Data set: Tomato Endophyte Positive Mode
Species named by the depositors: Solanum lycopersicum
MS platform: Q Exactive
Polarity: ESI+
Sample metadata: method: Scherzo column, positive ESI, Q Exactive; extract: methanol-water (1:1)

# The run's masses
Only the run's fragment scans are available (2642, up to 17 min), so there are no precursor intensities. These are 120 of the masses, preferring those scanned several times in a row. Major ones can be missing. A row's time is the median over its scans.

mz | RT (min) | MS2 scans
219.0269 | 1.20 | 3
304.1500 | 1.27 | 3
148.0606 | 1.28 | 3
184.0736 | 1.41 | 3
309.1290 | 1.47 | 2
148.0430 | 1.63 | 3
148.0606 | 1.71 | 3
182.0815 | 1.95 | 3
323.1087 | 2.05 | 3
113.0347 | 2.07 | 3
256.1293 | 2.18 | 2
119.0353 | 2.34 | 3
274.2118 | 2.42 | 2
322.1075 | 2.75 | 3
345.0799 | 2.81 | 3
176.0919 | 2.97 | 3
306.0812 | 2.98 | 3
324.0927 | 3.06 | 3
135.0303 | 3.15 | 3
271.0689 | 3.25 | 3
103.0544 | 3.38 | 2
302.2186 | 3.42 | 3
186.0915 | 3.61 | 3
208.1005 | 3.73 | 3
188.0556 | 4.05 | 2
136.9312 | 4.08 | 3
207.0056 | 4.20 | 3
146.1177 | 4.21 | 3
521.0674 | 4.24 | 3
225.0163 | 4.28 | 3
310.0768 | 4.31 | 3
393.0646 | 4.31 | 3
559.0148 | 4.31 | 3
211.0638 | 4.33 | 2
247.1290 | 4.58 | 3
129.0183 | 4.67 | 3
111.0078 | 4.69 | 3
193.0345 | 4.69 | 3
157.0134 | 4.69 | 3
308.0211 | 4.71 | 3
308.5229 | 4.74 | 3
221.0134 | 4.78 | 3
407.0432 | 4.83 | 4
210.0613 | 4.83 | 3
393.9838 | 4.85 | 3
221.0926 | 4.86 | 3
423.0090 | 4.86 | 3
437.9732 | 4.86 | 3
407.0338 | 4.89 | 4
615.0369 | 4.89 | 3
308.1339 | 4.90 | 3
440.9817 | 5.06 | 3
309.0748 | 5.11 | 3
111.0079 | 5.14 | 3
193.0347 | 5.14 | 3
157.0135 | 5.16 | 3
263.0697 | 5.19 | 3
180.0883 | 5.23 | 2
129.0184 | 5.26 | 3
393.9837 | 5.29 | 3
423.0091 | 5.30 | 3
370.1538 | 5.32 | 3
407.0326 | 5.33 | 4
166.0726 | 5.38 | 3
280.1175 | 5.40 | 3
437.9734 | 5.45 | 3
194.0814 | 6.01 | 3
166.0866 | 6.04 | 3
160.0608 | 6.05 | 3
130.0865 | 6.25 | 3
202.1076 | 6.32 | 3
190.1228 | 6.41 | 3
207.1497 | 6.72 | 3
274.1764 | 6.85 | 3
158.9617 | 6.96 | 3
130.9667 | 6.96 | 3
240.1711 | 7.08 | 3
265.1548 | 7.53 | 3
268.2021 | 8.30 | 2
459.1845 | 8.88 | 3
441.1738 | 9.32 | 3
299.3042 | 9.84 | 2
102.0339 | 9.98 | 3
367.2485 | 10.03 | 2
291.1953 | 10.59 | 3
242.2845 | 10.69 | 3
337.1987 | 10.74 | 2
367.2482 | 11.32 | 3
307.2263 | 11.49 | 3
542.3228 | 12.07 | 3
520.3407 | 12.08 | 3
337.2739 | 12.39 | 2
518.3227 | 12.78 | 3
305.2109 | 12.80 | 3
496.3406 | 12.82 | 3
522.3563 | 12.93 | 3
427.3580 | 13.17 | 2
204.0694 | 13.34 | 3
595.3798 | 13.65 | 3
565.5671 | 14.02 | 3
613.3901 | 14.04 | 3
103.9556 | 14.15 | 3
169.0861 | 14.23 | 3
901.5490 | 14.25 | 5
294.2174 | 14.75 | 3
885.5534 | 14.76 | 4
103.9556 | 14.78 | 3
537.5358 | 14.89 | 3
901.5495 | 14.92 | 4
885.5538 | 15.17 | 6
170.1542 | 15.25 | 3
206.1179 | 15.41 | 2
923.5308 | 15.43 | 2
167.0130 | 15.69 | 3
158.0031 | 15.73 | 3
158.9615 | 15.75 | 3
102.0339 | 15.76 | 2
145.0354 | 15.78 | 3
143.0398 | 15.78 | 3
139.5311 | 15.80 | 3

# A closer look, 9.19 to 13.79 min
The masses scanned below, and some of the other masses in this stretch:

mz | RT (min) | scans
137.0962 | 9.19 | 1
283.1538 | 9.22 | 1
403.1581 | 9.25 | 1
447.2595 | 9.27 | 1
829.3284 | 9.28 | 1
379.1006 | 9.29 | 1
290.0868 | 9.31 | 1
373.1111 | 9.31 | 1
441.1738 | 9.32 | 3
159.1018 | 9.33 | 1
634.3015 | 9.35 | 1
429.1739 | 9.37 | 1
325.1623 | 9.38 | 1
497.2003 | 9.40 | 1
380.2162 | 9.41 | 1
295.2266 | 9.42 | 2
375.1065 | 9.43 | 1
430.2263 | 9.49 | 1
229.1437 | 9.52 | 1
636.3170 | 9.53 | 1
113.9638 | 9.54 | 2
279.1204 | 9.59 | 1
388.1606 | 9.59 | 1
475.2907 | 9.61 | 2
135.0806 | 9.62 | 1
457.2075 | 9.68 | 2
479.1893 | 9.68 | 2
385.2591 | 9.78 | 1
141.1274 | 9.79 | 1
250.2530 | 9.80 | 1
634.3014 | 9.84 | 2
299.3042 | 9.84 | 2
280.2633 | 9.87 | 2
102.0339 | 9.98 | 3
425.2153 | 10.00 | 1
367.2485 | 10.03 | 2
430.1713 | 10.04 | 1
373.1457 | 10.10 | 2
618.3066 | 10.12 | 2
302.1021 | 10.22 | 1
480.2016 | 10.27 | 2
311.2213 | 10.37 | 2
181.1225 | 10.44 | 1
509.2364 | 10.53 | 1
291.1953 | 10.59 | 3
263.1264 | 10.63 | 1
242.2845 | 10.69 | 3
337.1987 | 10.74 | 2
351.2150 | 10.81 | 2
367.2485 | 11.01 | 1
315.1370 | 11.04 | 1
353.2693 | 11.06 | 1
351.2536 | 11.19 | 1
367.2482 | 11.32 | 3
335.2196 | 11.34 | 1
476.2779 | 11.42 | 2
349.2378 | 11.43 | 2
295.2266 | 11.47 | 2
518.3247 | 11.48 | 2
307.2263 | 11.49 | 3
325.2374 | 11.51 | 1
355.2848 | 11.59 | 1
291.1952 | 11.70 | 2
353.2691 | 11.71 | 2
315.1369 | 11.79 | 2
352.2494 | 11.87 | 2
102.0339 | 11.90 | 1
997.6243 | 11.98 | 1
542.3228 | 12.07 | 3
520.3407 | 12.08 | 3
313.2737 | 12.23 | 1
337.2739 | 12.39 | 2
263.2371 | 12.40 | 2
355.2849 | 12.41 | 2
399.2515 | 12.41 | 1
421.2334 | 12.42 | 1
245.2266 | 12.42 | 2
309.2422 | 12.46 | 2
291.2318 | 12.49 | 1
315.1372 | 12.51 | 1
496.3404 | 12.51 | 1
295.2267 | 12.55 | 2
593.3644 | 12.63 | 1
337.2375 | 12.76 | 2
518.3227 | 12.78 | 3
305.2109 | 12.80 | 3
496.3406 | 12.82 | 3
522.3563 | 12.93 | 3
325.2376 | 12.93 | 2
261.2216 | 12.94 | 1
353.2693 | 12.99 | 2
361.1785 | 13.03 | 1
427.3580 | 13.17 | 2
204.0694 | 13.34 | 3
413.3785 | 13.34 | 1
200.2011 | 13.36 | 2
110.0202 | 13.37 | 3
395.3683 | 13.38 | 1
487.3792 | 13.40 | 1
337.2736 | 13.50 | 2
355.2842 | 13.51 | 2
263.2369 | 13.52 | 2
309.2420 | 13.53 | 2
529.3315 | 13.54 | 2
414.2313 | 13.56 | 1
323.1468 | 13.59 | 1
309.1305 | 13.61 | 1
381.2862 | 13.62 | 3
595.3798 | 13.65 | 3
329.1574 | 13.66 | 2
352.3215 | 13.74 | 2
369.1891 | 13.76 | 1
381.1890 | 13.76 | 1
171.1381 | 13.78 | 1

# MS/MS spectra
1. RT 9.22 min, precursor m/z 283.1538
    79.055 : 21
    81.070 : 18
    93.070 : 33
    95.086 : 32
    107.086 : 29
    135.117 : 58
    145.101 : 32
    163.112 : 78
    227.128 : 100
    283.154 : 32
C15H23O5+; most likely C15H22O5 as [M+H]+. No structure assigned.
Peaks: 79.055 = C6H7+; 81.070 = C6H9+; 93.070 = C7H9+; 95.086 = C7H11+; 107.086 = C8H11+; 135.117 = C10H15+; 145.101 = C11H13+; 163.112 = C11H15O+; 227.128 = C12H19O4+ (C3H4O lost); 283.154 = C15H23O5+ precursor

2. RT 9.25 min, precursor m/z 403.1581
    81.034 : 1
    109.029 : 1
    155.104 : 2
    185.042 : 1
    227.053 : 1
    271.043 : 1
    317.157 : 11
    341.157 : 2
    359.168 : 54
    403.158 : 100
C16H28NaO10+; most likely C16H28O10 as [M+Na]+. No structure assigned.
Peaks: 317.157 = C13H26NaO7+ (C3H2O3 lost); 359.168 = C15H28NaO8+ (CO2 lost); 403.158 = C16H28NaO10+ precursor

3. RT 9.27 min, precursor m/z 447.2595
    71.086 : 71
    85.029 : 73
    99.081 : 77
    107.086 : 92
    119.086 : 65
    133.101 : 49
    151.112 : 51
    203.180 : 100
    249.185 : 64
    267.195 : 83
Ion formula probably C22H39O9+.
Peaks: 71.086 = C5H11+; 85.029 = C4H5O2+; 99.081 = C6H11O+; 107.086 = C8H11+; 119.086 = C9H11+; 133.101 = C10H13+; 151.112 = C10H15O+; 203.180 = C15H23+; 249.185 = C16H25O2+; 267.195 = C16H27O3+

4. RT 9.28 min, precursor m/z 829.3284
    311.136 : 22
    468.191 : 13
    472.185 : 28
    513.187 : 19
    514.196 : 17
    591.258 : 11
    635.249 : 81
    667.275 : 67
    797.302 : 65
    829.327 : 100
[M+Na]+ of C41H50N4O13; a weak lead is C=CC1=C(C)C(Cc2[nH]c(C3c4[nH]c(Cc5[nH]c(C=O)c(C)c5CCOC5OC(CO)C(O)C(O)C5O)c(C)c4C(=O)C3C(=O)OC)c(CCC(=O)O)c2C)NC1=O or something close to it.
Peaks: 514.196 = C27H29N3NaO6+; 667.275 = C35H40N4NaO8+; 797.302 = C40H46N4NaO12+ (CH4O lost); 829.327 = C41H50N4NaO13+ precursor
Structure candidates for C41H50N4O13 [M+Na]+, most likely first: C=CC1=C(C)C(Cc2[nH]c(C3c4[nH]c(Cc5[nH]c(C=O)c(C)c5CCOC5OC(CO)C(O)C(O)C5O)c(C)c4C(=O)C3C(=O)OC)c(CCC(=O)O)c2C)NC1=O: 41%; C=CC1=C(C)C(Cc2[nH]c(C3c4[nH]c(Cc5[nH]c(C=O)c(C)c5CCO)c(C)c4C(=O)C3C(=O)OC)c(CCC(=O)OC3OC(CO)C(O)C(O)C3O)c2C)NC1=O (in silico): 3%; none of these: 56%

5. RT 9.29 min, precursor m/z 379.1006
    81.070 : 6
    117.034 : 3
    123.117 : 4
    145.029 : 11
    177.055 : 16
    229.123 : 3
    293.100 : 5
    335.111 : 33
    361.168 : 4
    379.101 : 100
C16H20NaO9+; most likely C16H20O9 as [M+Na]+. No structure assigned. This scan alone may not settle the call.
Peaks: 81.070 = C6H9+; 117.034 = C8H5O+; 123.117 = C9H15+; 145.029 = C9H5O2+; 177.055 = C10H9O3+; 293.100 = C13H18NaO6+ (C3H2O3 lost); 335.111 = C15H20NaO7+ (CO2 lost); 379.101 = C16H20NaO9+ precursor
Structure candidates for C16H20O9 [M+Na]+, most likely first: O=C(O)CC(=O)OCC1OC(OCc2ccccc2)C(O)C(O)C1O: 35%; none of these: 65%

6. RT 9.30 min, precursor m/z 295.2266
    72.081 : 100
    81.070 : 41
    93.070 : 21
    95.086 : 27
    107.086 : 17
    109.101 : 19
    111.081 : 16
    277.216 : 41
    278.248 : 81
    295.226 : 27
The ion is C18H31O3+.
Peaks: 81.070 = C6H9+; 93.070 = C7H9+; 95.086 = C7H11+; 107.086 = C8H11+; 109.101 = C8H13+; 111.081 = C7H11O+; 277.216 = C18H29O2+ (H2O lost); 295.226 = C18H31O3+ precursor

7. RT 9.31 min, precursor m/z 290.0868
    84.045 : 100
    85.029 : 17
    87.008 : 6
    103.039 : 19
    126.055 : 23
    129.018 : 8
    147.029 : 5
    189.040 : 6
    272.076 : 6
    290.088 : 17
The ion is C11H16NO8+.
Peaks: 84.045 = C4H6NO+; 85.029 = C4H5O2+; 87.008 = C3H3O3+; 103.039 = C4H7O3+; 126.055 = C6H8NO2+; 129.018 = C5H5O4+; 147.029 = C5H7O5+; 189.040 = C7H9O6+; 272.076 = C11H14NO7+ (H2O lost); 290.088 = C11H16NO8+ precursor

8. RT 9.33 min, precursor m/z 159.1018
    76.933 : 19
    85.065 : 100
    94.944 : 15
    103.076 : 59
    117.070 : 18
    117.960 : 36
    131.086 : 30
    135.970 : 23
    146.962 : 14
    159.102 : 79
C8H15O3+; most likely C8H14O3 as [M+H]+. No structure assigned.
Peaks: 85.065 = C5H9O+ (C3H6O2 lost); 103.076 = C5H11O2+ (C3H4O lost); 159.102 = C8H15O3+ precursor
Structure candidates for C8H14O3 [M+H]+, most likely first: oxolan-2-ylmethyl propanoate, CCC(=O)OCC1CCCO1: 34%; 3-oxopropyl 3-methylbutanoate, CC(C)CC(=O)OCCC=O: 21%; none of these: 45%

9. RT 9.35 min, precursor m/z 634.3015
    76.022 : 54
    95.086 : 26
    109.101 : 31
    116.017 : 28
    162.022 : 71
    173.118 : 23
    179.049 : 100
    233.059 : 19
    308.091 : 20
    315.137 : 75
Ion formula probably C28H48N3O11S+.
Peaks: 76.022 = C2H6NS+; 95.086 = C7H11+; 109.101 = C8H13+; 116.017 = C4H6NOS+; 162.022 = C5H8NO3S+; 173.118 = C9H17O3+

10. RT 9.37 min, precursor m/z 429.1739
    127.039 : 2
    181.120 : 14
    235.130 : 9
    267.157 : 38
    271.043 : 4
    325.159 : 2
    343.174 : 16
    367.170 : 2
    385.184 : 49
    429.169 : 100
Precursor loses CO2 to 385.184, C3H2O3 to 343.174. Formula: undetermined. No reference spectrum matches.

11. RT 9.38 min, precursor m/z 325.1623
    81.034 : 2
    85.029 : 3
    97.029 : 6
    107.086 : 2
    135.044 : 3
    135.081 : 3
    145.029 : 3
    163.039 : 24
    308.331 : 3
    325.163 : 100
The ion is C15H26NaO6+. This ion alone may not settle the call.
Peaks: 81.034 = C5H5O+; 85.029 = C4H5O2+; 97.029 = C5H5O2+; 107.086 = C8H11+; 135.044 = C8H7O2+; 135.081 = C9H11O+; 145.029 = C9H5O2+; 163.039 = C9H7O3+; 325.163 = C15H26NaO6+ precursor

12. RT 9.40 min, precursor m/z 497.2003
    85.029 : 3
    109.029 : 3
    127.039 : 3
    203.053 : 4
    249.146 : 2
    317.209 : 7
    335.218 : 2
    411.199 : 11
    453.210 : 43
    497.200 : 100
C22H34NaO11+; most likely C22H34O11 as [M+Na]+. No structure assigned.
Peaks: 85.029 = C4H5O2+; 109.029 = C6H5O2+; 127.039 = C6H7O3+; 203.053 = C6H12NaO6+; 249.146 = C13H22NaO3+; 317.209 = C18H30NaO3+; 335.218 = C18H32NaO4+; 411.199 = C19H32NaO8+ (C3H2O3 lost); 453.210 = C21H34NaO9+ (CO2 lost); 497.200 = C22H34NaO11+ precursor

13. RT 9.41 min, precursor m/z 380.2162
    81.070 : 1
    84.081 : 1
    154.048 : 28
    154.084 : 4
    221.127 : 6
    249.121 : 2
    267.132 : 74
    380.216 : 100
C17H31N3NaO5+; most likely C17H31N3O5 as [M+Na]+. No structure assigned.
Peaks: 154.048 = C5H9NNaO3+; 154.084 = C6H13NNaO2+; 221.127 = C10H18N2NaO2+; 267.132 = C11H20N2NaO4+; 380.216 = C17H31N3NaO5+ precursor

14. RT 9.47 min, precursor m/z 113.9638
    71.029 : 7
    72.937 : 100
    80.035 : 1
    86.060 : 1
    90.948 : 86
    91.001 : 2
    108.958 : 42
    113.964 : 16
Probably not a sample metabolite as such: iron adduct ion, FeC2H4NO+.

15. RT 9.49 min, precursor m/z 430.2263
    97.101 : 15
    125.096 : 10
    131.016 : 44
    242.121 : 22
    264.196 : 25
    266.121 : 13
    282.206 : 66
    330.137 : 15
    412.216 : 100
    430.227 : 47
C21H36NO6S+; most likely C21H35NO6S as [M+H]+. No structure assigned.
Peaks: 97.101 = C7H13+; 125.096 = C8H13O+; 131.016 = C5H7O2S+; 242.121 = C12H20NO2S+; 264.196 = C16H26NO2+; 266.121 = C14H20NO2S+; 282.206 = C16H28NO3+; 330.137 = C15H24NO5S+; 412.216 = C21H34NO5S+ (H2O lost); 430.227 = C21H36NO6S+ precursor

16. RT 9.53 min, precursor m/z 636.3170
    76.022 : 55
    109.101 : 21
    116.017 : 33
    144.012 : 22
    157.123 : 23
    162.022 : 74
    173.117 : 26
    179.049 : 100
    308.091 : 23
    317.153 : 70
C28H50N3O11S+; most likely C28H49N3O11S as [M+H]+. No structure assigned.
Peaks: 76.022 = C2H6NS+; 109.101 = C8H13+; 116.017 = C4H6NOS+; 144.012 = C5H6NO2S+; 157.123 = C9H17O2+; 162.022 = C5H8NO3S+; 173.117 = C9H17O3+

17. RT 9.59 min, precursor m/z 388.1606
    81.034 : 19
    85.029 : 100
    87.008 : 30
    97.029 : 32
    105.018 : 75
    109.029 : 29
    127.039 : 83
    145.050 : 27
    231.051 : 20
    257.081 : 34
C17H26NO9+; most likely C17H22O9 as [M+NH4]+. No structure assigned.
Peaks: 81.034 = C5H5O+; 85.029 = C4H5O2+; 87.008 = C3H3O3+; 97.029 = C5H5O2+; 105.018 = C3H5O4+; 109.029 = C6H5O2+; 127.039 = C6H7O3+; 145.050 = C6H9O4+; 231.051 = C9H11O7+; 257.081 = C15H13O4+
Structure candidates for C17H22O9 [M+NH4]+, most likely first: O=C(O)CC(=O)OCC1OC(OCCc2ccccc2)C(O)C(O)C1O (in silico): 15%; none of these: 85%

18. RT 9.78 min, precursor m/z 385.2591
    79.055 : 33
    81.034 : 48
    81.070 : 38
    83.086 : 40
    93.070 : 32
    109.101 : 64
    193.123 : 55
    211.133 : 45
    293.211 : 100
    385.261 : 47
The ion is C21H37O6+.
Peaks: 79.055 = C6H7+; 81.034 = C5H5O+; 81.070 = C6H9+; 83.086 = C6H11+; 93.070 = C7H9+; 109.101 = C8H13+; 193.123 = C12H17O2+; 211.133 = C12H19O3+; 293.211 = C18H29O3+ (C3H8O3 lost); 385.261 = C21H37O6+ precursor

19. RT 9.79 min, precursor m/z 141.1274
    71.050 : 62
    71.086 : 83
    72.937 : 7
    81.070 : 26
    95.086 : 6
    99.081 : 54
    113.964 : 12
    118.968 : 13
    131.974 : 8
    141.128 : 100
C9H17O+; most likely C9H16O as [M+H]+. No structure assigned.
Peaks: 71.050 = C4H7O+ (C5H10 lost); 71.086 = C5H11+ (C4H6O lost); 81.070 = C6H9+ (C3H8O lost); 95.086 = C7H11+ (C2H6O lost); 99.081 = C6H11O+ (C3H6 lost); 141.128 = C9H17O+ precursor
Structure candidates for C9H16O [M+H]+, most likely first: 1-Nonen-4-one, C=CCC(=O)CCCCC: 10%; none of these: 90%

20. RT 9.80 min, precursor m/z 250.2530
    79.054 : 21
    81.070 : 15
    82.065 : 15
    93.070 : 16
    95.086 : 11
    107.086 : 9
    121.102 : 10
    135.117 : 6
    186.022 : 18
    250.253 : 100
The ion is C17H32N+. Possibly formed in the source.
Peaks: 79.054 = C6H7+; 81.070 = C6H9+; 82.065 = C5H8N+; 93.070 = C7H9+; 95.086 = C7H11+; 107.086 = C8H11+; 121.102 = C9H13+; 135.117 = C10H15+; 250.253 = C17H32N+ precursor

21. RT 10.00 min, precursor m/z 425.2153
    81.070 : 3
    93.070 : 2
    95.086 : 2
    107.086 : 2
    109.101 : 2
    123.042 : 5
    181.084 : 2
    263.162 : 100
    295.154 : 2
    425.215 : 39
C20H34NaO8+; most likely C20H34O8 as [M+Na]+. No structure assigned.
Peaks: 123.042 = C5H8NaO2+; 263.162 = C14H24NaO3+; 425.215 = C20H34NaO8+ precursor

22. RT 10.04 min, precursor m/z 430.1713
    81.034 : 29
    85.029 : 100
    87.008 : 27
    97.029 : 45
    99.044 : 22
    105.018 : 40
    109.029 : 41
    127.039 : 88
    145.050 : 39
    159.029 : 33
C19H28NO10+; most likely C19H24O10 as [M+NH4]+. No structure assigned.
Peaks: 81.034 = C5H5O+; 85.029 = C4H5O2+; 87.008 = C3H3O3+; 97.029 = C5H5O2+; 99.044 = C5H7O2+; 105.018 = C3H5O4+; 109.029 = C6H5O2+; 127.039 = C6H7O3+; 145.050 = C6H9O4+; 159.029 = C6H7O5+
Structure candidates for C19H24O10 [M+NH4]+, most likely first: C=CCc1ccc(OC2OC(COC(=O)CC(=O)O)C(O)C(O)C2O)c(OC)c1: 26%; none of these: 74%

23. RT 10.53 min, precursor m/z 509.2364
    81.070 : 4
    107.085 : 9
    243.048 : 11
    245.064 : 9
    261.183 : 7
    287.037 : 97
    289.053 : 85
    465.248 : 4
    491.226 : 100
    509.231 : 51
Precursor loses H2O to 491.226. Candidate ion formulas, none certain: C24H38NaO10+, score 0.80. If right, neutral C24H38O10, [M+Na]+. Assuming C24H38NaO10+: assigned product ions: 491.226 C24H36NaO9+, 465.248 C23H38NaO8+, 289.053 C9H14NaO9+, 287.037 C9H12NaO9+, 261.183 C15H26NaO2+, 245.064 C8H14NaO7+, 243.048 C8H12NaO7+, 107.085 C8H11+, 81.070 C6H9+. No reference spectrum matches.

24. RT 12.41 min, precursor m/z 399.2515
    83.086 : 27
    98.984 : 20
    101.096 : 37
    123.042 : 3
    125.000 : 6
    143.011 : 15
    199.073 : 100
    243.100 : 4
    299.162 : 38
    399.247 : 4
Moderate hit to Tri(butoxyethyl)phosphate, CCCCOCCOP(=O)(OCCOCCCC)OCCOCCCC; C18H39O7P as [M+H]+. The formula is firmer than the structure.
Peaks: 83.086 = C6H11+; 98.984 = H4O4P+; 101.096 = C6H13O+; 125.000 = C2H6O4P+; 143.011 = C2H8O5P+; 199.073 = C6H16O5P+; 243.100 = C8H20O6P+; 299.162 = C12H28O6P+; 399.247 = C18H40O7P+ precursor

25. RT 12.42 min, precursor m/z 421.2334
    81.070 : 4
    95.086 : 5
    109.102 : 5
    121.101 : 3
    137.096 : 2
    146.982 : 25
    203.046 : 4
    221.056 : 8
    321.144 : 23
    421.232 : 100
Comes out with scan 24, and together they fit one molecule, C18H39O7P, as [M+H]+ there and [M+Na]+ here. [M+Na]+ of C18H39O7P. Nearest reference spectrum Tri(butoxyethyl)phosphate, C(CC)COCCOP(=O)(OCCOCCCC)OCCOCCCC; the fit is partial, so an isomer is as likely.
Peaks: 146.982 = C2H5NaO4P+; 203.046 = C6H13NaO4P+; 221.056 = C6H15NaO5P+; 321.144 = C12H27NaO6P+; 421.232 = C18H39NaO7P+ precursor

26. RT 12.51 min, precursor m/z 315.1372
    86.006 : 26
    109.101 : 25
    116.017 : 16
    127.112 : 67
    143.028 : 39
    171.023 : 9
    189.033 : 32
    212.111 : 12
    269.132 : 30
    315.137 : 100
C14H23N2O4S+ fits the precursor's mass; [M+H]+ of C14H22N2O4S. Structure not assigned.
Peaks: 86.006 = C3H4NS+; 109.101 = C8H13+; 116.017 = C4H6NOS+; 127.112 = C8H15O+; 143.028 = C5H7N2OS+; 189.033 = C6H9N2O3S+; 212.111 = C11H18NOS+; 269.132 = C13H21N2O2S+ (CH2O2 lost); 315.137 = C14H23N2O4S+ precursor

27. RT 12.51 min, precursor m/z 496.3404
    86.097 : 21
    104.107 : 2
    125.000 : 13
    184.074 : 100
The ion is C24H51NO7P+.
Peaks: 86.097 = C5H12N+; 125.000 = C2H6O4P+; 184.074 = C5H15NO4P+

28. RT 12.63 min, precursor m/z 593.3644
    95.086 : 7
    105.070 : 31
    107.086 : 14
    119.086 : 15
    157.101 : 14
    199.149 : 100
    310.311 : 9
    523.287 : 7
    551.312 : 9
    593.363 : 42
Candidate ion formulas, none certain: C40H49O4+, score 0.74; C28H53N2O11+, score 0.14. If right, neutral C40H48O4, [M+H]+. Assuming C40H49O4+: fragment formulas: 523.287 C35H39O4+, 199.149 C15H19+, 157.101 C12H13+, 119.086 C9H11+, 107.086 C8H11+, 105.070 C8H9+, 95.086 C7H11+. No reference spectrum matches.

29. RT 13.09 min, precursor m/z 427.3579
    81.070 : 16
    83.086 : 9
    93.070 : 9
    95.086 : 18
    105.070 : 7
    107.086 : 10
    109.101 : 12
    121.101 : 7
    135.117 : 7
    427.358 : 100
Low-mass fragments fit 135.117 C10H15+, 121.101 C9H13+, 109.101 C8H13+, 107.086 C8H11+, 105.070 C8H9+, 95.086 C7H11+, 93.070 C7H9+, 83.086 C6H11+, 81.070 C6H9+. Formula: undetermined. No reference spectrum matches.

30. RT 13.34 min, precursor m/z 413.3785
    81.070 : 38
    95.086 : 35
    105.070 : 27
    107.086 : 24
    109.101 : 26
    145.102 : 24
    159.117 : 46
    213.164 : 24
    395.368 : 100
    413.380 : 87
The ion is C29H49O+.
Peaks: 81.070 = C6H9+; 95.086 = C7H11+; 105.070 = C8H9+; 107.086 = C8H11+; 109.101 = C8H13+; 145.102 = C11H13+; 159.117 = C12H15+; 213.164 = C16H21+; 395.368 = C29H47+ (H2O lost); 413.380 = C29H49O+ precursor

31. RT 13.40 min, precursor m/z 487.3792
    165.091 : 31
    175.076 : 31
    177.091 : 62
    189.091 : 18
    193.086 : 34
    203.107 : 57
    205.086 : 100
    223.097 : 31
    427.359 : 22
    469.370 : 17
The ion is C31H51O4+.
Peaks: 165.091 = C10H13O2+; 175.076 = C11H11O2+; 177.091 = C11H13O2+; 189.091 = C12H13O2+; 193.086 = C11H13O3+; 203.107 = C13H15O2+; 205.086 = C12H13O3+; 223.097 = C12H15O4+; 427.359 = C29H47O2+ (C2H4O2 lost); 469.370 = C31H49O3+ (H2O lost)

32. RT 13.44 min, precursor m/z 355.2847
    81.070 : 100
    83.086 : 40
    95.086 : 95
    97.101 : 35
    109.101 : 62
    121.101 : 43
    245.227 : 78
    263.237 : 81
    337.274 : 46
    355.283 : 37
C21H39O4+; most likely C21H38O4 as [M+H]+. No structure assigned.
Peaks: 81.070 = C6H9+; 83.086 = C6H11+; 95.086 = C7H11+; 97.101 = C7H13+; 109.101 = C8H13+; 121.101 = C9H13+; 245.227 = C18H29+; 263.237 = C18H31O+ (C3H8O3 lost); 337.274 = C21H37O3+ (H2O lost); 355.283 = C21H39O4+ precursor

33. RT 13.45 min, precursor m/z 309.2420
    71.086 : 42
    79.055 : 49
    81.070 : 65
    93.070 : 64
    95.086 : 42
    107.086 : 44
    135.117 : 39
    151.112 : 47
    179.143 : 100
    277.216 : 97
Tentatively the lipid FA 18:3;O methyl ester (C19H32O3, [M+H]+).
Peaks: 71.086 = C5H11+; 79.055 = C6H7+; 81.070 = C6H9+; 93.070 = C7H9+; 95.086 = C7H11+; 107.086 = C8H11+; 135.117 = C10H15+; 151.112 = C10H15O+; 179.143 = C12H19O+; 277.216 = C18H29O2+ (CH4O lost)

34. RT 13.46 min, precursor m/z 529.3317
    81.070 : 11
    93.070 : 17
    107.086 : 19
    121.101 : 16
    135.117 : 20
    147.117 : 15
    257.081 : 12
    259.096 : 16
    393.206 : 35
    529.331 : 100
Candidate ion formulas, none certain: C35H45O4+, score 0.86. Assuming C35H45O4+: peaks explained: 393.206 C25H29O4+, 259.096 C15H15O4+, 257.081 C15H13O4+, 147.117 C11H15+, 135.117 C10H15+, 121.101 C9H13+, 107.086 C8H11+, 93.070 C7H9+, 81.070 C6H9+. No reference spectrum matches.

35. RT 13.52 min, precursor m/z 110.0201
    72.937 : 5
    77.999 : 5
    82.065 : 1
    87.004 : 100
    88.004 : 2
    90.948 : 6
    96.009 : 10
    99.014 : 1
Reads as inorganic or metal-containing ion.

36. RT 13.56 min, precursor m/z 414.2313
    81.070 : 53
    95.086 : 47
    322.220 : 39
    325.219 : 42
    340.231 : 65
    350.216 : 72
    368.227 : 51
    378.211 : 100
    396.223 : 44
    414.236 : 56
Precursor loses 2 H2O to 378.211, CH2O2 to 368.227, CH2O2 + H2O to 350.216, C2H2O3 to 340.231. Candidate ion formulas, none certain: C21H36NO5S+, score 0.89. If right, neutral C21H35NO5S, [M+H]+. Assuming C21H36NO5S+: assigned ions: 396.223 C21H34NO4S+, 378.211 C21H32NO3S+, 368.227 C20H34NO3S+, 350.216 C20H32NO2S+, 340.231 C19H34NO2S+, 325.219 C19H33O2S+, 322.220 C19H32NOS+, 95.086 C7H11+, 81.070 C6H9+. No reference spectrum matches.

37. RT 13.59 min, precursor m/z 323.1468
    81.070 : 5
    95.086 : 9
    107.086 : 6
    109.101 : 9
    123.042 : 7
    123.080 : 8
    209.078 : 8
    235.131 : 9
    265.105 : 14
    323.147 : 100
C15H24NaO6+; most likely C15H24O6 as [M+Na]+. No structure assigned.
Peaks: 81.070 = C6H9+; 95.086 = C7H11+; 107.086 = C8H11+; 109.101 = C8H13+; 123.042 = C5H8NaO2+; 123.080 = C8H11O+; 209.078 = C9H14NaO4+; 235.131 = C12H20NaO3+ (C3H4O3 lost); 265.105 = C12H18NaO5+ (C3H6O lost); 323.147 = C15H24NaO6+ precursor

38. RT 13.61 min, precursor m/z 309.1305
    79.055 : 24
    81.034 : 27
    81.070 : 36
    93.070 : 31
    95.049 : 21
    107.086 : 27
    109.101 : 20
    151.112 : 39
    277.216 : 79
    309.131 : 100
Ion formula probably C11H21N2O8+. The call may need more than this one scan.
Peaks: 79.055 = C6H7+; 81.034 = C5H5O+; 81.070 = C6H9+; 93.070 = C7H9+; 95.049 = C6H7O+; 107.086 = C8H11+; 109.101 = C8H13+; 151.112 = C10H15O+; 309.131 = C11H21N2O8+ precursor
Structure candidates for C11H20N2O8 [M+H]+, most likely first: NC(=O)CCC(NCC(=O)C(O)C(O)C(O)CO)C(=O)O: 30%; none of these: 70%

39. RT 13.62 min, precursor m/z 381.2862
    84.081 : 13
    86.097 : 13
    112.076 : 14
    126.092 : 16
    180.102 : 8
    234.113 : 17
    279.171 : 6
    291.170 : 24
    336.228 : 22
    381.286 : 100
Ion formula probably C20H37N4O3+. This scan alone may not settle the call.
Peaks: 84.081 = C5H10N+; 86.097 = C5H12N+; 112.076 = C6H10NO+; 126.092 = C7H12NO+; 180.102 = C10H14NO2+; 279.171 = C15H23N2O3+; 336.228 = C18H30N3O3+ (C2H7N lost); 381.286 = C20H37N4O3+ precursor
Structure candidates for C20H36N4O3 [M+H]+, most likely first: CCCCN1C(=O)C(CC(=O)NCCCN(C)C)CC(C(=O)N(C)C)=C1C: 25%; none of these: 75%

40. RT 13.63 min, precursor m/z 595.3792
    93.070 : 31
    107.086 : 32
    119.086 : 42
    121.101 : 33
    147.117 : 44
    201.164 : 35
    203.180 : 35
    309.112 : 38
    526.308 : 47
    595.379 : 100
Candidate ion formulas, none certain: C40H51O4+, score 0.56. If right, neutral C40H50O4, [M+H]+. Assuming C40H51O4+: assigned ions: 309.112 C19H17O4+, 203.180 C15H23+, 201.164 C15H21+, 147.117 C11H15+, 121.101 C9H13+, 119.086 C9H11+, 107.086 C8H11+, 93.070 C7H9+. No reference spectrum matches.

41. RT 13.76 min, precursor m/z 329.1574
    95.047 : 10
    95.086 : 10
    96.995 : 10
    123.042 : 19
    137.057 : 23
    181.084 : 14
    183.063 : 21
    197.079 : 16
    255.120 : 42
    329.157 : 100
C14H26NaO7+; most likely C14H26O7 as [M+Na]+. No structure assigned.
Peaks: 95.047 = C4H8NaO+; 95.086 = C7H11+; 123.042 = C5H8NaO2+; 137.057 = C6H10NaO2+; 181.084 = C8H14NaO3+; 183.063 = C7H12NaO4+; 197.079 = C8H14NaO4+; 255.120 = C11H20NaO5+ (C3H6O2 lost); 329.157 = C14H26NaO7+ precursor

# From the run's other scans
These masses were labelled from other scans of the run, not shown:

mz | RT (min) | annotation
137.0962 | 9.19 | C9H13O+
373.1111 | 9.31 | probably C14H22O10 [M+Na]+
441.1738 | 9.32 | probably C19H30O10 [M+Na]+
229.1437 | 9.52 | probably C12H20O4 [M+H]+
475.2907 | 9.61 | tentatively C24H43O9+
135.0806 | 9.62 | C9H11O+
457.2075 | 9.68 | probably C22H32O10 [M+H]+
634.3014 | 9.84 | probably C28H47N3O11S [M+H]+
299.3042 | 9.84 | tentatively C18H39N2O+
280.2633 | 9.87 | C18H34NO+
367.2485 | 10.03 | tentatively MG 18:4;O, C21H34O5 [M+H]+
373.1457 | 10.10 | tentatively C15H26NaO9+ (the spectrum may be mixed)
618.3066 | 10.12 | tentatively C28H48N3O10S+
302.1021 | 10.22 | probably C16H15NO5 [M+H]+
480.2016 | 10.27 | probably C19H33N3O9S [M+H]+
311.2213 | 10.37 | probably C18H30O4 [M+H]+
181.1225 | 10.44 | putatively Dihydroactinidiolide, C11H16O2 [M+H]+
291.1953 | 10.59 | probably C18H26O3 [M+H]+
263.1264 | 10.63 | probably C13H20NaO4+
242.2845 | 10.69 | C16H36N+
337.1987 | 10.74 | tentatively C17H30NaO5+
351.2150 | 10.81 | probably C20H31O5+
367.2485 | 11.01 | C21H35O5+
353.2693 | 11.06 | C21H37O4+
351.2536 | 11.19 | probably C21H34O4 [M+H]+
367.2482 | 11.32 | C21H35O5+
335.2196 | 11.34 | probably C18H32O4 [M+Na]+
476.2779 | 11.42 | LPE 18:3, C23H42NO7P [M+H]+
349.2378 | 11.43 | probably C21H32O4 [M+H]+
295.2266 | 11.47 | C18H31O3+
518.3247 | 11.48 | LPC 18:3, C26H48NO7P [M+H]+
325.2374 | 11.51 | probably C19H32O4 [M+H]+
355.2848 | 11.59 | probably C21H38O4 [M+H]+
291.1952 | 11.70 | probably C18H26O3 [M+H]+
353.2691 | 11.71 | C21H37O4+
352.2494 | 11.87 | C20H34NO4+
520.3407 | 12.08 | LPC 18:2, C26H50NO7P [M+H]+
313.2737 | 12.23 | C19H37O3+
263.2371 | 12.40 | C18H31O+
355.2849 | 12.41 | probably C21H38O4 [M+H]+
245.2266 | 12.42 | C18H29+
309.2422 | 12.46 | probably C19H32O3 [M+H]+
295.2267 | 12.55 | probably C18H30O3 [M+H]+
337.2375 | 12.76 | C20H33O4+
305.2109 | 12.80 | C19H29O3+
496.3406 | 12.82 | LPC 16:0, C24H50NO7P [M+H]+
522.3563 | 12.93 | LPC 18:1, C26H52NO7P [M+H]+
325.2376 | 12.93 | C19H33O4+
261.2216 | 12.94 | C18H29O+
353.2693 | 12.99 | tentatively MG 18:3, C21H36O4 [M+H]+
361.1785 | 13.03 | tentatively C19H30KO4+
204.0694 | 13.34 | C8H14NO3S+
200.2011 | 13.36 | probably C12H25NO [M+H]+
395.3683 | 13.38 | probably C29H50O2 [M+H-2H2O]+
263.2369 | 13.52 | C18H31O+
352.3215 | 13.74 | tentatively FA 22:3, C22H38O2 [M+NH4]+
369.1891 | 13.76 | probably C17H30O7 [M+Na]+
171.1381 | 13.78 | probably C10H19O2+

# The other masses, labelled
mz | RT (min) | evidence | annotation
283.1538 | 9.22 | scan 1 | probably C15H22O5 [M+H]+
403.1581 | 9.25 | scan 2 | probably C16H28O10 [M+Na]+
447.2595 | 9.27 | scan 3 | tentatively C22H39O9+
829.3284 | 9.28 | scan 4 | tentatively C=CC1=C(C)C(Cc2[nH]c(C3c4[nH]c(Cc5[nH]c(C=O)c(C)c5CCOC5OC(CO)C(O)C(O)C5O)c(C)c4C(=O)C3C(=O)OC)c(CCC(=O)O)c2C)NC1=O or an isomer, C41H50N4O13 [M+Na]+
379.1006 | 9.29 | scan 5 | probably C16H20O9 [M+Na]+
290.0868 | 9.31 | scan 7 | C11H16NO8+
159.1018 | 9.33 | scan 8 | probably C8H14O3 [M+H]+
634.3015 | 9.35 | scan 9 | tentatively C28H48N3O11S+
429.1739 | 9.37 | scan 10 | no label
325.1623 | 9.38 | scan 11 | probably C15H26NaO6+
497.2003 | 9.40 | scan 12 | probably C22H34O11 [M+Na]+
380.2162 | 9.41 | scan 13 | probably C17H31N3O5 [M+Na]+
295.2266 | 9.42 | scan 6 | C18H31O3+
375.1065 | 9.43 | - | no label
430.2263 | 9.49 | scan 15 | probably C21H35NO6S [M+H]+
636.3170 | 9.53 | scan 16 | probably C28H49N3O11S [M+H]+
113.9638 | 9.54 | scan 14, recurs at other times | probably an iron adduct ion (perhaps background, or a peak's tail)
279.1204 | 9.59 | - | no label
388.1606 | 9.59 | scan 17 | probably C17H22O9 [M+NH4]+
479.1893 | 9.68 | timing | probably [M+Na]+ of the molecule that gives 457.2075 (C22H32O10)
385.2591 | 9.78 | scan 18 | C21H37O6+
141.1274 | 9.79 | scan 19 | probably C9H16O [M+H]+
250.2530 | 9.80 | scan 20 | C17H32N+
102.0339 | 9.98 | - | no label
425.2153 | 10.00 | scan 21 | probably C20H34O8 [M+Na]+
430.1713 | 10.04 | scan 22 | probably C19H24O10 [M+NH4]+
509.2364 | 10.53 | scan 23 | no label
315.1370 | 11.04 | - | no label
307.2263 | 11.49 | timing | probably [M+H-H2O]+ of the molecule that gives 325.2374 (C19H32O4)
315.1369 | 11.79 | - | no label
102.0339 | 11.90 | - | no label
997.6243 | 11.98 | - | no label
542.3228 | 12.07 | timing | probably [M+Na]+ of the molecule that gives 520.3407 (LPC 18:2)
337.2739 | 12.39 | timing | probably [M+H-H2O]+ of the molecule that gives 355.2849 (C21H38O4)
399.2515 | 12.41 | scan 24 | tentatively Tri(butoxyethyl)phosphate or an isomer, C18H39O7P [M+H]+, usually a lab contaminant
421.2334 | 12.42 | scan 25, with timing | probably [M+Na]+ of the molecule that gives 399.2515 (tentatively Tri(butoxyethyl)phosphate or an isomer), usually a lab contaminant
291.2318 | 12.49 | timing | probably [M+H-H2O]+ of the molecule that gives 309.2422 (C19H32O3)
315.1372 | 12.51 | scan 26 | probably C14H22N2O4S [M+H]+
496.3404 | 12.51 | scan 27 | C24H51NO7P+
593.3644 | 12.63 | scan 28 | no label
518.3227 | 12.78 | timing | probably [M+Na]+ of the molecule that gives 496.3406 (LPC 16:0)
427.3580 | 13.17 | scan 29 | no label
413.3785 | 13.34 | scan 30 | C29H49O+
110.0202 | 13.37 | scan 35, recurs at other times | probably an inorganic or metal-containing ion (perhaps background, or a peak's tail)
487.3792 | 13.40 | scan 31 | C31H51O4+
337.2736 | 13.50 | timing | probably [M+H-H2O]+ of the molecule that gives 355.2842 (C21H38O4)
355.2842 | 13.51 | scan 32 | probably C21H38O4 [M+H]+
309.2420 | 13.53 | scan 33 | tentatively FA 18:3;O methyl ester, C19H32O3 [M+H]+
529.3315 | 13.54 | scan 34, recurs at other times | no label (perhaps background, or a peak's tail)
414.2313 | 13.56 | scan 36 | no label
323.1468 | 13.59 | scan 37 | probably C15H24O6 [M+Na]+
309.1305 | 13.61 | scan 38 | tentatively C11H21N2O8+
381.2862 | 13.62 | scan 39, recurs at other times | tentatively C20H37N4O3+ (perhaps background, or a peak's tail)
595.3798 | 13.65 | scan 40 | no label
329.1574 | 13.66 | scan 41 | probably C14H26O7 [M+Na]+
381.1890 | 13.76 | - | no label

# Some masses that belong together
- At 9.68 min, 2 masses probably come from one molecule, C22H32O10: 457.2075 [M+H]+ and 479.1893 [M+Na]+.
- At 11.51 min, 2 masses probably come from one molecule, C19H32O4: 325.2374 [M+H]+ and 307.2263 [M+H-H2O]+.
- At 12.08 min, 2 masses probably come from one molecule, LPC 18:2 (C26H50NO7P): 520.3407 [M+H]+ and 542.3228 [M+Na]+.
- At 12.41 min, 2 masses probably come from one molecule, C21H38O4: 355.2849 [M+H]+ and 337.2739 [M+H-H2O]+.
- At 12.41 min, 2 masses probably come from one molecule, tentatively Tri(butoxyethyl)phosphate or an isomer (C18H39O7P), usually a lab contaminant: 399.2515 [M+H]+ and 421.2334 [M+Na]+.
- At 12.46 min, 2 masses probably come from one molecule, C19H32O3: 309.2422 [M+H]+ and 291.2318 [M+H-H2O]+.
- At 12.82 min, 2 masses probably come from one molecule, LPC 16:0 (C24H50NO7P): 496.3406 [M+H]+ and 518.3227 [M+Na]+.
- At 13.51 min, 2 masses probably come from one molecule, C21H38O4: 355.2842 [M+H]+ and 337.2736 [M+H-H2O]+.